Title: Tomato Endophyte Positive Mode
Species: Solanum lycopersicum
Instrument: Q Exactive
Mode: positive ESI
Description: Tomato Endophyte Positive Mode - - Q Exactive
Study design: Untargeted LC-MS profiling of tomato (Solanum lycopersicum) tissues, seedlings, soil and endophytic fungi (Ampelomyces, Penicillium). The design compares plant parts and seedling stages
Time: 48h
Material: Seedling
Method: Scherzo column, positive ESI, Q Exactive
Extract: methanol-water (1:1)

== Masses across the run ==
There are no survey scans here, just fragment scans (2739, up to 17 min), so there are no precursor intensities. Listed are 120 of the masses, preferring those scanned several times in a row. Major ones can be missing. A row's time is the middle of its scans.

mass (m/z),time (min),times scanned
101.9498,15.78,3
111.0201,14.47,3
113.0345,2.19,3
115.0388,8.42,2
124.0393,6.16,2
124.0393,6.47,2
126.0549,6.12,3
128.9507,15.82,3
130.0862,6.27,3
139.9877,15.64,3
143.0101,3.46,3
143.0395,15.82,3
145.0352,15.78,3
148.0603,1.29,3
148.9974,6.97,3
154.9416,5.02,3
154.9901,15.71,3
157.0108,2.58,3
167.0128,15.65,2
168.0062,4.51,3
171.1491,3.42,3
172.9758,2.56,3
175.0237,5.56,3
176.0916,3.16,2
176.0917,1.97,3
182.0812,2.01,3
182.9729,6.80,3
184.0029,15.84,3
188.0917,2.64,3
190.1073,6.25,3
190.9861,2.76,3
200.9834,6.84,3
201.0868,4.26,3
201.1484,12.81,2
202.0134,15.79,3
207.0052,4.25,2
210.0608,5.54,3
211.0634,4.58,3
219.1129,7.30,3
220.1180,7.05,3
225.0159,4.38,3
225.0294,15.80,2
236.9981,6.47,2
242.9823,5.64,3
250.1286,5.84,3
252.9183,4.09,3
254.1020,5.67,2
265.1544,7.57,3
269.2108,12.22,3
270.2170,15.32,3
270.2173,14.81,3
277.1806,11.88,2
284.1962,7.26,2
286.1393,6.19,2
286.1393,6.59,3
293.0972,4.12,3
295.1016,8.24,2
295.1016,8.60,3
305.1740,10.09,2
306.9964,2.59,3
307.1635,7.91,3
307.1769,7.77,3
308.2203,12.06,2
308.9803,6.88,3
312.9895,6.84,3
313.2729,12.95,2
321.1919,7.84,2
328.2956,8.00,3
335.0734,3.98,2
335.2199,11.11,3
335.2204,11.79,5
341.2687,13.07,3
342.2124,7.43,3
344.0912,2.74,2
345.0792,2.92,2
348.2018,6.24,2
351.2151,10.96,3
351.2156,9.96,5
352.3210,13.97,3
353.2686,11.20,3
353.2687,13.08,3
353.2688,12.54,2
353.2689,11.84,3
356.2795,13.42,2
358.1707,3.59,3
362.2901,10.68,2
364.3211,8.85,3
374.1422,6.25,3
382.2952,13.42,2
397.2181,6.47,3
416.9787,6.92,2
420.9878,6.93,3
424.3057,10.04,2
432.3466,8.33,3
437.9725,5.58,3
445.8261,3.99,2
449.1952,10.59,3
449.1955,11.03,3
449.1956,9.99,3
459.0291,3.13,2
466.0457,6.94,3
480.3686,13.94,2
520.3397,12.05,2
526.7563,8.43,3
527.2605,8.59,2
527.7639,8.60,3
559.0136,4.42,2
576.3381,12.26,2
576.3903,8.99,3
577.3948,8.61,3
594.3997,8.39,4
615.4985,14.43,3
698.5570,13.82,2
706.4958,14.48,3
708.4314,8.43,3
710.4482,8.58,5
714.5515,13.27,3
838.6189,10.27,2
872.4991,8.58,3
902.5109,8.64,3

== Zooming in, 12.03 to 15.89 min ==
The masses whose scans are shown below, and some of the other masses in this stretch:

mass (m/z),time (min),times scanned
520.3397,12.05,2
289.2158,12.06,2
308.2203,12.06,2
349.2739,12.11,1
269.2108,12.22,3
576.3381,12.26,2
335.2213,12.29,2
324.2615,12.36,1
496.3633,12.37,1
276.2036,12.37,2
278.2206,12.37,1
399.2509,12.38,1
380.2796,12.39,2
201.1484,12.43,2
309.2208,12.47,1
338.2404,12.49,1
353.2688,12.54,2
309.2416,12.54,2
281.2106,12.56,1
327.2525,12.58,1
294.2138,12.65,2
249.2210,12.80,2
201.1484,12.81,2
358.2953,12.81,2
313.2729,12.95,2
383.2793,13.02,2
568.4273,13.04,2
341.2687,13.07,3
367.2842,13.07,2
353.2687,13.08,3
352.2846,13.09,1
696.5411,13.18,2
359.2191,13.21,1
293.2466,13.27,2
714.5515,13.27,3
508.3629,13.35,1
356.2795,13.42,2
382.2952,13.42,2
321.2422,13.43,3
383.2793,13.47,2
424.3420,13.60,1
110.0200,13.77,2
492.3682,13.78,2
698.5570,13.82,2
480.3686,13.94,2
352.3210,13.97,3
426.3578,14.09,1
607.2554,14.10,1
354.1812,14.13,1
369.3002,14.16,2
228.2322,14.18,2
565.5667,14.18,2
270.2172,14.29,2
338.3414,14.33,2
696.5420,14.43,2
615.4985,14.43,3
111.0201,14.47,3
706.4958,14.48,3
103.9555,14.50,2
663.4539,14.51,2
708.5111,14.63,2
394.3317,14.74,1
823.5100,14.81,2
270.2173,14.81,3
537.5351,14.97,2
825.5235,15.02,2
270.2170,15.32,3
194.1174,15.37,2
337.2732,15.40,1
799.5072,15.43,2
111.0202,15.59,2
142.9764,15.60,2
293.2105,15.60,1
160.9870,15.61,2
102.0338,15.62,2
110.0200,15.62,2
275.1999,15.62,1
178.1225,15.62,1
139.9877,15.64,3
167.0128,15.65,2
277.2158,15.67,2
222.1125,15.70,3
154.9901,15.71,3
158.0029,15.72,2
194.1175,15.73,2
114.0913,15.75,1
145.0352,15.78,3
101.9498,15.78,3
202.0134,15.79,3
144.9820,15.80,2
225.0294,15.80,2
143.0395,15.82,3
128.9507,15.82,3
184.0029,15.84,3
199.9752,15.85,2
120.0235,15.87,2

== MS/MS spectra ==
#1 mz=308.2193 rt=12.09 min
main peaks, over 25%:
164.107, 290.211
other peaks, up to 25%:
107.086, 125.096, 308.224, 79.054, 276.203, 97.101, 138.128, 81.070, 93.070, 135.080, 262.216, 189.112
By mass alone: 138.128 C9H16N+, 125.096 C8H13O+, 107.086 C8H11+, 97.101 C7H13+, 93.070 C7H9+, 81.070 C6H9+, 79.054 C6H7+. No formula scored well. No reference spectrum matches.

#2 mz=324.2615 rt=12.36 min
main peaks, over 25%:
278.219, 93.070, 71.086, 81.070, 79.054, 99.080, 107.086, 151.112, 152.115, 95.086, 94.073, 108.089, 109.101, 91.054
Tentative composition C20H35O3+. The selected precursor is its M+1 isotope peak.

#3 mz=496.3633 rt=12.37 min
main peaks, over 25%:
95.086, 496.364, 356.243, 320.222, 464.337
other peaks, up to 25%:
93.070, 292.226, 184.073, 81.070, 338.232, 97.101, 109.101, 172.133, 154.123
Tentative composition C28H50NO6+.
Peak assignments:
- 81.070 C6H9+
- 93.070 C7H9+
- 95.086 C7H11+
- 97.101 C7H13+
- 109.101 C8H13+
- 154.123 C9H16NO+
- 172.133 C9H18NO2+
- 292.226 C18H30NO2+
- 320.222 C19H30NO3+
- 338.232 C19H32NO4+
- 356.243 C19H34NO5+
- 464.337 C27H46NO5+ loss of CH4O
- 496.364 C28H50NO6+ (precursor)

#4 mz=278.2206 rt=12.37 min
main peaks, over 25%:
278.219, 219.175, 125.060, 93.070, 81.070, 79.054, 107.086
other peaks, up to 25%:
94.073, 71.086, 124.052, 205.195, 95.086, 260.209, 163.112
Tentative composition C18H29O2+. The selected precursor is its M+1 isotope peak.

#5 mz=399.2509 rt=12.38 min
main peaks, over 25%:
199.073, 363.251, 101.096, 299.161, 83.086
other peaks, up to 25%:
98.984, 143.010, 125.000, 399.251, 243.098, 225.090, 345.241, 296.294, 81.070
[M+H]+ of C18H39O7P, probably Tri(butoxyethyl)phosphate, CCCCOCCOP(=O)(OCCOCCCC)OCCOCCCC. Likely class: Organic phosphoric acids and derivatives.
Ranked candidates for C18H39O7P [M+H]+:
- Tri(butoxyethyl)phosphate, CCCCOCCOP(=O)(OCCOCCCC)OCCOCCCC: 0.88
- not listed: 0.12
Peak assignments:
- 83.086 C6H11+
- 98.984 H4O4P+
- 101.096 C6H13O+
- 125.000 C2H6O4P+
- 143.010 C2H8O5P+
- 199.073 C6H16O5P+
- 299.161 C12H28O6P+
- 399.251 C18H40O7P+ (precursor)

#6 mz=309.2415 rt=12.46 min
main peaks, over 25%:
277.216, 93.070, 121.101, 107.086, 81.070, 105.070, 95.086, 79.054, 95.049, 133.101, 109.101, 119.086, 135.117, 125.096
Likely the lipid FA 18:3;O methyl ester (C19H32O3, [M+H]+).
Peak assignments:
- 79.054 C6H7+
- 81.070 C6H9+
- 93.070 C7H9+
- 95.049 C6H7O+
- 95.086 C7H11+
- 105.070 C8H9+
- 107.086 C8H11+
- 109.101 C8H13+
- 119.086 C9H11+
- 121.101 C9H13+
- 125.096 C8H13O+
- 133.101 C10H13+
- 135.117 C10H15+
- 277.216 C18H29O2+ loss of CH4O

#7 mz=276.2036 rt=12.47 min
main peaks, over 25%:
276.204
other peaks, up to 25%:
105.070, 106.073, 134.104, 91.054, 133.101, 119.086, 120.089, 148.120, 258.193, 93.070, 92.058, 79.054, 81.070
Tentative composition C18H27O2+. The selected precursor is its M+1 isotope peak.

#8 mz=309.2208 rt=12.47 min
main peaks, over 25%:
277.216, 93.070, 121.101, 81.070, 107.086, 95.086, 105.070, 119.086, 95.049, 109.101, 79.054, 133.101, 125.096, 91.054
Ion formula C22H29O+; adduct and structure open. A better scan would help confirm this.
Ranked candidates:
- CC(C=CC=C(C)C=CC1C(C)=CC(O)CC1(C)C)=CC=CC=O as [M+H-H2O]+: 0.15
- CC(C=CC=C(C)C=CC=CC1=C(C)C=CCC1(C)C)=CC=O as [M+H]+: 0.09
- 2,6,11,15-tetramethyloctadeca-2,4,6,8,10,12,14,16-octaenal, CC=CC(C)=CC=CC(C)=CC=CC=C(C)C=CC=C(C)C=O as [M+H]+: 0.03
- not listed: 0.73
Peak assignments:
- 79.054 C6H7+
- 81.070 C6H9+
- 91.054 C7H7+
- 93.070 C7H9+
- 95.049 C6H7O+
- 95.086 C7H11+
- 105.070 C8H9+
- 107.086 C8H11+
- 109.101 C8H13+
- 119.086 C9H11+
- 121.101 C9H13+
- 125.096 C8H13O+
- 133.101 C10H13+

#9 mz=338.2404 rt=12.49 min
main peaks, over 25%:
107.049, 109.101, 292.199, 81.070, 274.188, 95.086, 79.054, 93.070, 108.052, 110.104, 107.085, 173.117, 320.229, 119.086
C20H33O4+; most likely C20H32O4 as [M+H]+. No structure assigned. The selected precursor is its M+1 isotope peak.

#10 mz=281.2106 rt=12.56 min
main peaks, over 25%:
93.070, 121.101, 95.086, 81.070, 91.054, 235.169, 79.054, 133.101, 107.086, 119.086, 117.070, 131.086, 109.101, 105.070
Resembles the [M+H]+ spectrum of 8-[3-oxo-2-[(E)-pent-2-enyl]cyclopenten-1-yl]octanoic acid (CCC=CCC1=C(CCCCCCCC(=O)O)CCC1=O, m/z 293.2111); the precursor differs by -C. So [M+H]+ of C17H28O3. The scaffold is a hypothesis.
Peak assignments:
- 79.054 C6H7+
- 81.070 C6H9+
- 91.054 C7H7+
- 93.070 C7H9+
- 95.086 C7H11+
- 105.070 C8H9+
- 107.086 C8H11+
- 109.101 C8H13+
- 117.070 C9H9+
- 119.086 C9H11+
- 121.101 C9H13+
- 131.086 C10H11+
- 133.101 C10H13+

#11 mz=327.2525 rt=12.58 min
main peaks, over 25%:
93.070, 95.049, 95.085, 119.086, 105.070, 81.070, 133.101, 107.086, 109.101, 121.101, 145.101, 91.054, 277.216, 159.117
Level 3: related to the [M+H]+ ion of terpestacin, CC1=CCC2(C)C(=O)C(=O)C(=C(C)CO)C2CCC(C)C(O)CCC(C)=CCC1, with -C6H4 (-76.0313 Da). That gives C19H34O4 ([M+H]+). The formula is firmer than the structure.
Peak assignments:
- 81.070 C6H9+
- 91.054 C7H7+
- 93.070 C7H9+
- 95.085 C7H11+
- 105.070 C8H9+
- 107.086 C8H11+
- 109.101 C8H13+
- 119.086 C9H11+
- 121.101 C9H13+
- 133.101 C10H13+
- 145.101 C11H13+
- 159.117 C12H15+

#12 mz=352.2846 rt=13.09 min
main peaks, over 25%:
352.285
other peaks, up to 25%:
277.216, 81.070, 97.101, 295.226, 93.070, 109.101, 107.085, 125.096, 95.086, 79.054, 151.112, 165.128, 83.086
Ion formula C21H38NO3+; adduct and structure open.
Peak assignments:
- 79.054 C6H7+
- 81.070 C6H9+
- 83.086 C6H11+
- 93.070 C7H9+
- 95.086 C7H11+
- 97.101 C7H13+
- 107.085 C8H11+
- 109.101 C8H13+
- 125.096 C8H13O+
- 151.112 C10H15O+
- 165.128 C11H17O+
- 277.216 C18H29O2+ loss of C3H9NO
- 295.226 C18H31O3+ loss of C3H7N
- 352.285 C21H38NO3+ (precursor)

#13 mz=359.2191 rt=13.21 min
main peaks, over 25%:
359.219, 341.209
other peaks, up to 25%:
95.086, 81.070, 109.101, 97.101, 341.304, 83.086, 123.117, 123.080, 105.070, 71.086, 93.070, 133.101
C20H32NaO4+; most likely C20H32O4 as [M+Na]+. No structure assigned.
Ranked candidates for C20H32O4 [M+Na]+:
- PGB1, CCCCCC(O)C=CC1=C(CCCCCCC(=O)O)C(=O)CC1: 0.24
- CC1CCC2(C)C(CO)=CCCC2C1(C)CCC(=CC(=O)O)CO: 0.04
- not listed: 0.72
Peak assignments:
- 81.070 C6H9+
- 83.086 C6H11+
- 95.086 C7H11+
- 97.101 C7H13+
- 109.101 C8H13+
- 123.080 C8H11O+
- 123.117 C9H15+
- 341.209 C20H30NaO3+ loss of H2O
- 359.219 C20H32NaO4+ (precursor)

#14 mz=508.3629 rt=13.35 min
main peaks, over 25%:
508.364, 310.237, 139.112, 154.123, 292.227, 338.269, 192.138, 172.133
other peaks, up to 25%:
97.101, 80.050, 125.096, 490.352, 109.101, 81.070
Tentative composition C29H50NO6+.
Peak assignments:
- 80.050 C5H6N+
- 81.070 C6H9+
- 97.101 C7H13+
- 109.101 C8H13+
- 125.096 C8H13O+
- 139.112 C9H15O+
- 154.123 C9H16NO+
- 172.133 C9H18NO2+
- 192.138 C12H18NO+
- 292.227 C18H30NO2+
- 310.237 C18H32NO3+
- 338.269 C20H36NO3+
- 490.352 C29H48NO5+ loss of H2O
- 508.364 C29H50NO6+ (precursor)

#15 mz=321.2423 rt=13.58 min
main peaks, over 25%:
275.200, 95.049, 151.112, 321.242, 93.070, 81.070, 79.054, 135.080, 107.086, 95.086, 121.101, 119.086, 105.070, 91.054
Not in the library, but it fragments like 8-[3-oxo-2-[(E)-pent-2-enyl]cyclopenten-1-yl]octanoic acid (CCC=CCC1=C(CCCCCCCC(=O)O)CCC1=O) offset by +28.0313 = +C2H4. Likely C20H32O3, observed as [M+H]+. The link is tentative.
Peak assignments:
- 79.054 C6H7+
- 81.070 C6H9+
- 91.054 C7H7+
- 93.070 C7H9+
- 95.049 C6H7O+
- 95.086 C7H11+
- 105.070 C8H9+
- 107.086 C8H11+
- 119.086 C9H11+
- 121.101 C9H13+
- 135.080 C9H11O+
- 151.112 C10H15O+
- 275.200 C18H27O2+ loss of C2H6O
- 321.242 C20H33O3+ (precursor)

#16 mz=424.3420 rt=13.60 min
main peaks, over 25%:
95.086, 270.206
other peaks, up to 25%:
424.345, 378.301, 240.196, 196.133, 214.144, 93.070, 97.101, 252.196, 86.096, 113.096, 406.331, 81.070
Ion formula C25H46NO4+; adduct and structure open.
Peak assignments:
- 81.070 C6H9+
- 86.096 C5H12N+
- 93.070 C7H9+
- 95.086 C7H11+
- 97.101 C7H13+
- 113.096 C7H13O+
- 196.133 C11H18NO2+
- 214.144 C11H20NO3+
- 240.196 C14H26NO2+
- 252.196 C15H26NO2+
- 270.206 C15H28NO3+
- 378.301 C23H40NO3+ loss of C2H6O
- 406.331 C25H44NO3+ loss of H2O
- 424.345 C25H46NO4+ (precursor)

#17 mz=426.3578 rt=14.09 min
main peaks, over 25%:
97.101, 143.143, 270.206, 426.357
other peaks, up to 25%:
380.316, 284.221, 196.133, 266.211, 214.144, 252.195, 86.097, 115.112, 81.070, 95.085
Ion formula C25H48NO4+; adduct and structure open.
Peak assignments:
- 81.070 C6H9+
- 86.097 C5H12N+
- 95.085 C7H11+
- 97.101 C7H13+
- 115.112 C7H15O+
- 143.143 C9H19O+
- 196.133 C11H18NO2+
- 214.144 C11H20NO3+
- 252.195 C15H26NO2+
- 266.211 C16H28NO2+
- 270.206 C15H28NO3+
- 284.221 C16H30NO3+
- 380.316 C23H42NO3+ loss of C2H6O
- 426.357 C25H48NO4+ (precursor)

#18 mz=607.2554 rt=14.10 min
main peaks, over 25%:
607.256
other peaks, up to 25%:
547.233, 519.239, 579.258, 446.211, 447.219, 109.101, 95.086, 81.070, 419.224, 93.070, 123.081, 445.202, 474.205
C35H35N4O6+; most likely C35H34N4O6 as [M+H]+. No structure assigned. Likely class: Tetrapyrroles and derivatives.
Peak assignments:
- 81.070 C6H9+
- 93.070 C7H9+
- 95.086 C7H11+
- 109.101 C8H13+
- 123.081 C8H11O+
- 419.224 C28H27N4+
- 445.202 C29H25N4O+
- 446.211 C31H28NO2+
- 519.239 C32H31N4O3+ loss of C3H4O3
- 547.233 C33H31N4O4+ loss of C2H4O2
- 579.258 C34H35N4O5+ loss of CO
- 607.256 C35H35N4O6+ (precursor)

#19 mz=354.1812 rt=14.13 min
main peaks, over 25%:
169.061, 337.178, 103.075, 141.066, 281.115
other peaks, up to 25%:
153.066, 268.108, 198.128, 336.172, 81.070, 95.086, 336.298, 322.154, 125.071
C20H24N3O3+; most likely C20H23N3O3 as [M+H]+. No structure assigned. Likely class: Indoles and derivatives.
Ranked candidates for C20H23N3O3 [M+H]+:
- Astepyrazinoxide, COc1nc(C)c(=O)n(O)c1Cc1c[nH]c2c(CC=C(C)C)cccc12: 0.18
- COc1nc(Cc2c[nH]c3c(CC=C(C)C)cccc23)c(=O)n(O)c1C: 0.07
- not listed: 0.75
Peak assignments:
- 81.070 C6H9+
- 95.086 C7H11+
- 103.075 C5H11O2+
- 125.071 C6H9N2O+
- 141.066 C6H9N2O2+
- 153.066 C7H9N2O2+
- 169.061 C7H9N2O3+
- 198.128 C14H16N+
- 268.108 C15H14N3O2+ loss of C5H10O
- 322.154 C19H20N3O2+ loss of CH4O
- 336.172 C20H22N3O2+ loss of H2O
- 337.178 C20H23N3O2+•

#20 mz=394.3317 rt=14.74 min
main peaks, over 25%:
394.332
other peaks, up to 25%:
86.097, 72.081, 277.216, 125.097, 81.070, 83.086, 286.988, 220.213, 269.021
Ion formula C24H44NO3+; adduct and structure open.
Peak assignments:
- 72.081 C4H10N+
- 81.070 C6H9+
- 83.086 C6H11+
- 86.097 C5H12N+
- 125.097 C8H13O+
- 277.216 C18H29O2+
- 394.332 C24H44NO3+ (precursor)

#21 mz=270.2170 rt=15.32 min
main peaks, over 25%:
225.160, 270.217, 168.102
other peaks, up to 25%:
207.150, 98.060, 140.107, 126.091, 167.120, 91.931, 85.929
C14H28N3O2+; most likely C14H27N3O2 as [M+H]+. No structure assigned.
Peak assignments:
- 98.060 C5H8NO+
- 126.091 C7H12NO+
- 140.107 C8H14NO+
- 168.102 C9H14NO2+
- 207.150 C12H19N2O+
- 225.160 C12H21N2O2+ loss of C2H7N
- 270.217 C14H28N3O2+ (precursor)

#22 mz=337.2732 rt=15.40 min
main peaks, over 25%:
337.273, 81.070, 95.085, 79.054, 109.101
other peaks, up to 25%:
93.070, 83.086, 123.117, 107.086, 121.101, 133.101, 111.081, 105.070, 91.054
Ion formula C21H37O3+; adduct and structure open.
Peak assignments:
- 79.054 C6H7+
- 81.070 C6H9+
- 83.086 C6H11+
- 91.054 C7H7+
- 93.070 C7H9+
- 95.085 C7H11+
- 105.070 C8H9+
- 107.086 C8H11+
- 109.101 C8H13+
- 111.081 C7H11O+
- 121.101 C9H13+
- 123.117 C9H15+
- 133.101 C10H13+
- 337.273 C21H37O3+ (precursor)

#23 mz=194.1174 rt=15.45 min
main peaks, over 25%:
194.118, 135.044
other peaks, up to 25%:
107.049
Ion formula C11H16NO2+; adduct and structure open.
Peak assignments:
- 107.049 C7H7O+ loss of C4H9NO
- 135.044 C8H7O2+ loss of C3H9N
- 194.118 C11H16NO2+ (precursor)

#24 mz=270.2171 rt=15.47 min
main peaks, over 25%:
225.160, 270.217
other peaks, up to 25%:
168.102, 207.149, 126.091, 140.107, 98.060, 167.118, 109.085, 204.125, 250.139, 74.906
C14H28N3O2+; most likely C14H27N3O2 as [M+H]+. No structure assigned.
Peak assignments:
- 126.091 C7H12NO+
- 140.107 C8H14NO+
- 168.102 C9H14NO2+
- 207.149 C12H19N2O+
- 225.160 C12H21N2O2+ loss of C2H7N
- 270.217 C14H28N3O2+ (precursor)

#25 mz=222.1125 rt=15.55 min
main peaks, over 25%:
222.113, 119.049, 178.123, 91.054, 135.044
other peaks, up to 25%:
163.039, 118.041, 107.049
Ion formula C12H16NO3+; adduct and structure open.
Peak assignments:
- 91.054 C7H7+
- 107.049 C7H7O+
- 118.041 C8H6O+•
- 119.049 C8H7O+
- 135.044 C8H7O2+ loss of C4H9NO
- 163.039 C9H7O3+ loss of C3H9N
- 178.123 C11H16NO+ loss of CO2
- 222.113 C12H16NO3+ (precursor)

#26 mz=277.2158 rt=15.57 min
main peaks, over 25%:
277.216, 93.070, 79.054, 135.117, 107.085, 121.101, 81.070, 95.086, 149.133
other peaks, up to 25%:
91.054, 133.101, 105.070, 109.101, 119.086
Ion formula C18H29O2+; adduct and structure open.
Peak assignments:
- 79.054 C6H7+
- 81.070 C6H9+
- 91.054 C7H7+
- 93.070 C7H9+
- 95.086 C7H11+
- 105.070 C8H9+
- 107.085 C8H11+
- 109.101 C8H13+
- 119.086 C9H11+
- 121.101 C9H13+
- 133.101 C10H13+
- 135.117 C10H15+
- 149.133 C11H17+
- 277.216 C18H29O2+ (precursor)

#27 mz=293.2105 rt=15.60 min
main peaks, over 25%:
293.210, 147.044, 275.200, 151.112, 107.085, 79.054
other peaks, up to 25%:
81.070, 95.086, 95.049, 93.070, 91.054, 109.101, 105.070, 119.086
Ion formula C18H29O3+; adduct and structure open.
Peak assignments:
- 79.054 C6H7+
- 81.070 C6H9+
- 91.054 C7H7+
- 93.070 C7H9+
- 95.049 C6H7O+
- 95.086 C7H11+
- 105.070 C8H9+
- 107.085 C8H11+
- 109.101 C8H13+
- 119.086 C9H11+
- 147.044 C9H7O2+
- 151.112 C10H15O+
- 275.200 C18H27O2+ loss of H2O
- 293.210 C18H29O3+ (precursor)

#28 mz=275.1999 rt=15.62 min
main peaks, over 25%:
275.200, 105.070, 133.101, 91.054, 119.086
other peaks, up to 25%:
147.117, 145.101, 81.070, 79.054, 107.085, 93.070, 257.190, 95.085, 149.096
Ion formula C18H27O2+; adduct and structure open. Likely class: Fatty Acyls.
Peak assignments:
- 79.054 C6H7+
- 81.070 C6H9+
- 91.054 C7H7+
- 93.070 C7H9+
- 95.085 C7H11+
- 105.070 C8H9+
- 107.085 C8H11+
- 119.086 C9H11+
- 133.101 C10H13+
- 145.101 C11H13+
- 147.117 C11H15+
- 149.096 C10H13O+
- 257.190 C18H25O+ loss of H2O
- 275.200 C18H27O2+ (precursor)

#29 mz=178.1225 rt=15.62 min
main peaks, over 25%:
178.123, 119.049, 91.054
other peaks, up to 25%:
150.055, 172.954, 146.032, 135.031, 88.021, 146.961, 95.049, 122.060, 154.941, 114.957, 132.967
Ion formula C11H16NO+; adduct and structure open.
Ranked candidates for C11H16NO [M]+:
- [(E)-2-(4-hydroxyphenyl)ethenyl]-trimethylazanium, C[N+](C)(C)C=Cc1ccc(O)cc1: 0.12
- trimethyl(phenacyl)azanium, C[N+](C)(C)CC(=O)c1ccccc1: 0.10
- trimethyl-(4-methylbenzoyl)azanium, Cc1ccc(C(=O)[N+](C)(C)C)cc1: 0.06
- (2-formylphenyl)methyl-trimethylazanium, C[N+](C)(C)Cc1ccccc1C=O: 0.05
- not listed: 0.67
Peak assignments:
- 91.054 C7H7+ loss of C4H9NO
- 119.049 C8H7O+ loss of C3H9N
- 178.123 C11H16NO+ (precursor)

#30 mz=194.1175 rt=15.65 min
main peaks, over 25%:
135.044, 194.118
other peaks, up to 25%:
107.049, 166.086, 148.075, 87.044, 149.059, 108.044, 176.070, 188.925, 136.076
Ion formula C11H16NO2+; adduct and structure open.
Peak assignments:
- 107.049 C7H7O+ loss of C4H9NO
- 135.044 C8H7O2+ loss of C3H9N
- 166.086 C9H12NO2+ loss of C2H4
- 194.118 C11H16NO2+ (precursor)

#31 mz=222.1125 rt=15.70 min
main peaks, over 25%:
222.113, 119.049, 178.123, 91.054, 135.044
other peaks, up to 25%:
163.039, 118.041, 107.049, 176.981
Ion formula C12H16NO3+; adduct and structure open.
Peak assignments:
- 91.054 C7H7+
- 107.049 C7H7O+
- 118.041 C8H6O+•
- 119.049 C8H7O+
- 135.044 C8H7O2+ loss of C4H9NO
- 163.039 C9H7O3+ loss of C3H9N
- 178.123 C11H16NO+ loss of CO2
- 222.113 C12H16NO3+ (precursor)

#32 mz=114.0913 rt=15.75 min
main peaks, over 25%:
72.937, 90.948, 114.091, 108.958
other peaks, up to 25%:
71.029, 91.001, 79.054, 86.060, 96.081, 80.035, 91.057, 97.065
Tentative composition C6H12NO+. Much of the strong signal is not assigned to this ion.

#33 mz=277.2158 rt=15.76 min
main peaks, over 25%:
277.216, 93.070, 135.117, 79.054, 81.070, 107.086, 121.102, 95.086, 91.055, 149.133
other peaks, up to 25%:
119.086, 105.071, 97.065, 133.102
Ion formula C18H29O2+; adduct and structure open.
Peak assignments:
- 79.054 C6H7+
- 81.070 C6H9+
- 91.055 C7H7+
- 93.070 C7H9+
- 95.086 C7H11+
- 97.065 C6H9O+
- 105.071 C8H9+
- 107.086 C8H11+
- 119.086 C9H11+
- 121.102 C9H13+
- 133.102 C10H13+
- 135.117 C10H15+
- 149.133 C11H17+
- 277.216 C18H29O2+ (precursor)

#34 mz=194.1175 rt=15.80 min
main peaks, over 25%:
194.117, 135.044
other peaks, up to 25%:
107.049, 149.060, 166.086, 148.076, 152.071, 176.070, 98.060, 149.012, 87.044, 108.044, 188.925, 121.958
Ion formula C11H16NO2+; adduct and structure open.
Peak assignments:
- 107.049 C7H7O+ loss of C4H9NO
- 135.044 C8H7O2+ loss of C3H9N
- 148.076 C9H10NO+ loss of C2H6O
- 149.060 C9H9O2+ loss of C2H7N
- 152.071 C8H10NO2+ loss of C3H6
- 166.086 C9H12NO2+ loss of C2H4
- 194.117 C11H16NO2+ (precursor)

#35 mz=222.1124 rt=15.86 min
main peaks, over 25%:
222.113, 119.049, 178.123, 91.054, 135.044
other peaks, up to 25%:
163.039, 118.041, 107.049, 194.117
Ion formula C12H16NO3+; adduct and structure open.
Peak assignments:
- 91.054 C7H7+
- 107.049 C7H7O+
- 118.041 C8H6O+•
- 119.049 C8H7O+
- 135.044 C8H7O2+ loss of C4H9NO
- 163.039 C9H7O3+ loss of C3H9N
- 178.123 C11H16NO+ loss of CO2
- 222.113 C12H16NO3+ (precursor)

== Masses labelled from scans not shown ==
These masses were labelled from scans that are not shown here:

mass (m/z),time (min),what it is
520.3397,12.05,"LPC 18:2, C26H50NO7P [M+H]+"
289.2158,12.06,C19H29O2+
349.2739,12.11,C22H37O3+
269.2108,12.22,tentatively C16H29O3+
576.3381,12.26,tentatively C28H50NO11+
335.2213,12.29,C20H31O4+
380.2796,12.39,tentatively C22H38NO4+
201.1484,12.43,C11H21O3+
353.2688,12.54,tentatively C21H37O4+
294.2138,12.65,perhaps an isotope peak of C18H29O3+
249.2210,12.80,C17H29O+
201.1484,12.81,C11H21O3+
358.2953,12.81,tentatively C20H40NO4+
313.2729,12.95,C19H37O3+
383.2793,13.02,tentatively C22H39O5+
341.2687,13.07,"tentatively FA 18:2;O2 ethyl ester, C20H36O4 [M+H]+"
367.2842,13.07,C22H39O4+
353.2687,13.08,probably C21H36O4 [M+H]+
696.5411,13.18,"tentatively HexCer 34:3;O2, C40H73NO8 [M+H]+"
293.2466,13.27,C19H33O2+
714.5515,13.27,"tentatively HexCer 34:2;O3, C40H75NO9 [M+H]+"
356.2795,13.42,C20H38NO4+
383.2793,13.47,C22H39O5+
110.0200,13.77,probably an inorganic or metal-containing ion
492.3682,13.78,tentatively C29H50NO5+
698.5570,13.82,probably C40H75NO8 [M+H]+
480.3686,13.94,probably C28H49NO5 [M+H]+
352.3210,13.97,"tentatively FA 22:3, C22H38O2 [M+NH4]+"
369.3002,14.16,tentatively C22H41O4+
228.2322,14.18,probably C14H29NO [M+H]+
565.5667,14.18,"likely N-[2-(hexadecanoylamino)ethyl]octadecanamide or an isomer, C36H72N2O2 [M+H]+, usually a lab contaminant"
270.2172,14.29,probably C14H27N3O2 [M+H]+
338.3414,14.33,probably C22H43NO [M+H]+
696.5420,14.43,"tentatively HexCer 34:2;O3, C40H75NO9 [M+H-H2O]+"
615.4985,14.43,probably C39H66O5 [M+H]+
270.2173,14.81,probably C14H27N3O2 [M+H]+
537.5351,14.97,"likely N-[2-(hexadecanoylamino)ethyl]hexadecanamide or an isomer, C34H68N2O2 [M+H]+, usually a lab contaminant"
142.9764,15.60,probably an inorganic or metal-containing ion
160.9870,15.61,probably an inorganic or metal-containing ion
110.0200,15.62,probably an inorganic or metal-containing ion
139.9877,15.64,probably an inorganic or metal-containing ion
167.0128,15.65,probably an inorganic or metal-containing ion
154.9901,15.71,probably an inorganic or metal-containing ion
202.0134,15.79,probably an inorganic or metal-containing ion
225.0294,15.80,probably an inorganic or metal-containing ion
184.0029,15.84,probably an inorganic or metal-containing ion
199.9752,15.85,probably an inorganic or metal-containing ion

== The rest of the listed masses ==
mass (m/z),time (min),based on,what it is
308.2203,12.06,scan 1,no label
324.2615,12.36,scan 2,perhaps an isotope peak of C20H35O3+
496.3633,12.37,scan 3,tentatively C28H50NO6+
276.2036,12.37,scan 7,perhaps an isotope peak of C18H27O2+
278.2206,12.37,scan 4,perhaps an isotope peak of C18H29O2+
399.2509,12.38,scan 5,"likely Tri(butoxyethyl)phosphate, C18H39O7P [M+H]+, usually a lab contaminant"
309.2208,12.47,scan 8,probably C22H29O+
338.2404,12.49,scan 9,perhaps an isotope peak of C20H33O4+
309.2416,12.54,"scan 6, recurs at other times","likely FA 18:3;O methyl ester, C19H32O3 [M+H]+ (perhaps background, or a peak's tail)"
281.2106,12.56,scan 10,probably C17H28O3 [M+H]+
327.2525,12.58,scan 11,probably C19H34O4 [M+H]+
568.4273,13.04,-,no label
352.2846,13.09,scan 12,C21H38NO3+
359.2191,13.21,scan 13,probably C20H32O4 [M+Na]+
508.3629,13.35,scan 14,tentatively C29H50NO6+
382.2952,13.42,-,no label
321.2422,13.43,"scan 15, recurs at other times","probably C20H32O3 [M+H]+ (perhaps background, or a peak's tail)"
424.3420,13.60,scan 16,C25H46NO4+
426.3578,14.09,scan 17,C25H48NO4+
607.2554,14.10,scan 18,probably C35H34N4O6 [M+H]+
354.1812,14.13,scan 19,probably C20H23N3O3 [M+H]+
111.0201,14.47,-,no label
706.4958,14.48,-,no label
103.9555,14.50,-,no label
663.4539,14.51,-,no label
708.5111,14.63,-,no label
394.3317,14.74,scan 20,C24H44NO3+
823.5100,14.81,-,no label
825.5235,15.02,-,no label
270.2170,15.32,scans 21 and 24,probably C14H27N3O2 [M+H]+
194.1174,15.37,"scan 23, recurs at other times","C11H16NO2+ (perhaps background, or a peak's tail)"
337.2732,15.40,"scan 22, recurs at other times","C21H37O3+ (perhaps background, or a peak's tail)"
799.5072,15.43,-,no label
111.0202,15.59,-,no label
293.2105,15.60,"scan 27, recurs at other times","C18H29O3+ (perhaps background, or a peak's tail)"
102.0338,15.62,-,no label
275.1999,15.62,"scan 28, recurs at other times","C18H27O2+ (perhaps background, or a peak's tail)"
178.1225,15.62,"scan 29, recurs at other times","C11H16NO+ (perhaps background, or a peak's tail)"
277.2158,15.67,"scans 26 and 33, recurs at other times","C18H29O2+ (perhaps background, or a peak's tail)"
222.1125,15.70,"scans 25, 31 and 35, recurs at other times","C12H16NO3+ (perhaps background, or a peak's tail)"
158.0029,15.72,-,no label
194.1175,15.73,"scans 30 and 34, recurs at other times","C11H16NO2+ (perhaps background, or a peak's tail)"
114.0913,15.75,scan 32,tentatively C6H12NO+ (the spectrum may be mixed)
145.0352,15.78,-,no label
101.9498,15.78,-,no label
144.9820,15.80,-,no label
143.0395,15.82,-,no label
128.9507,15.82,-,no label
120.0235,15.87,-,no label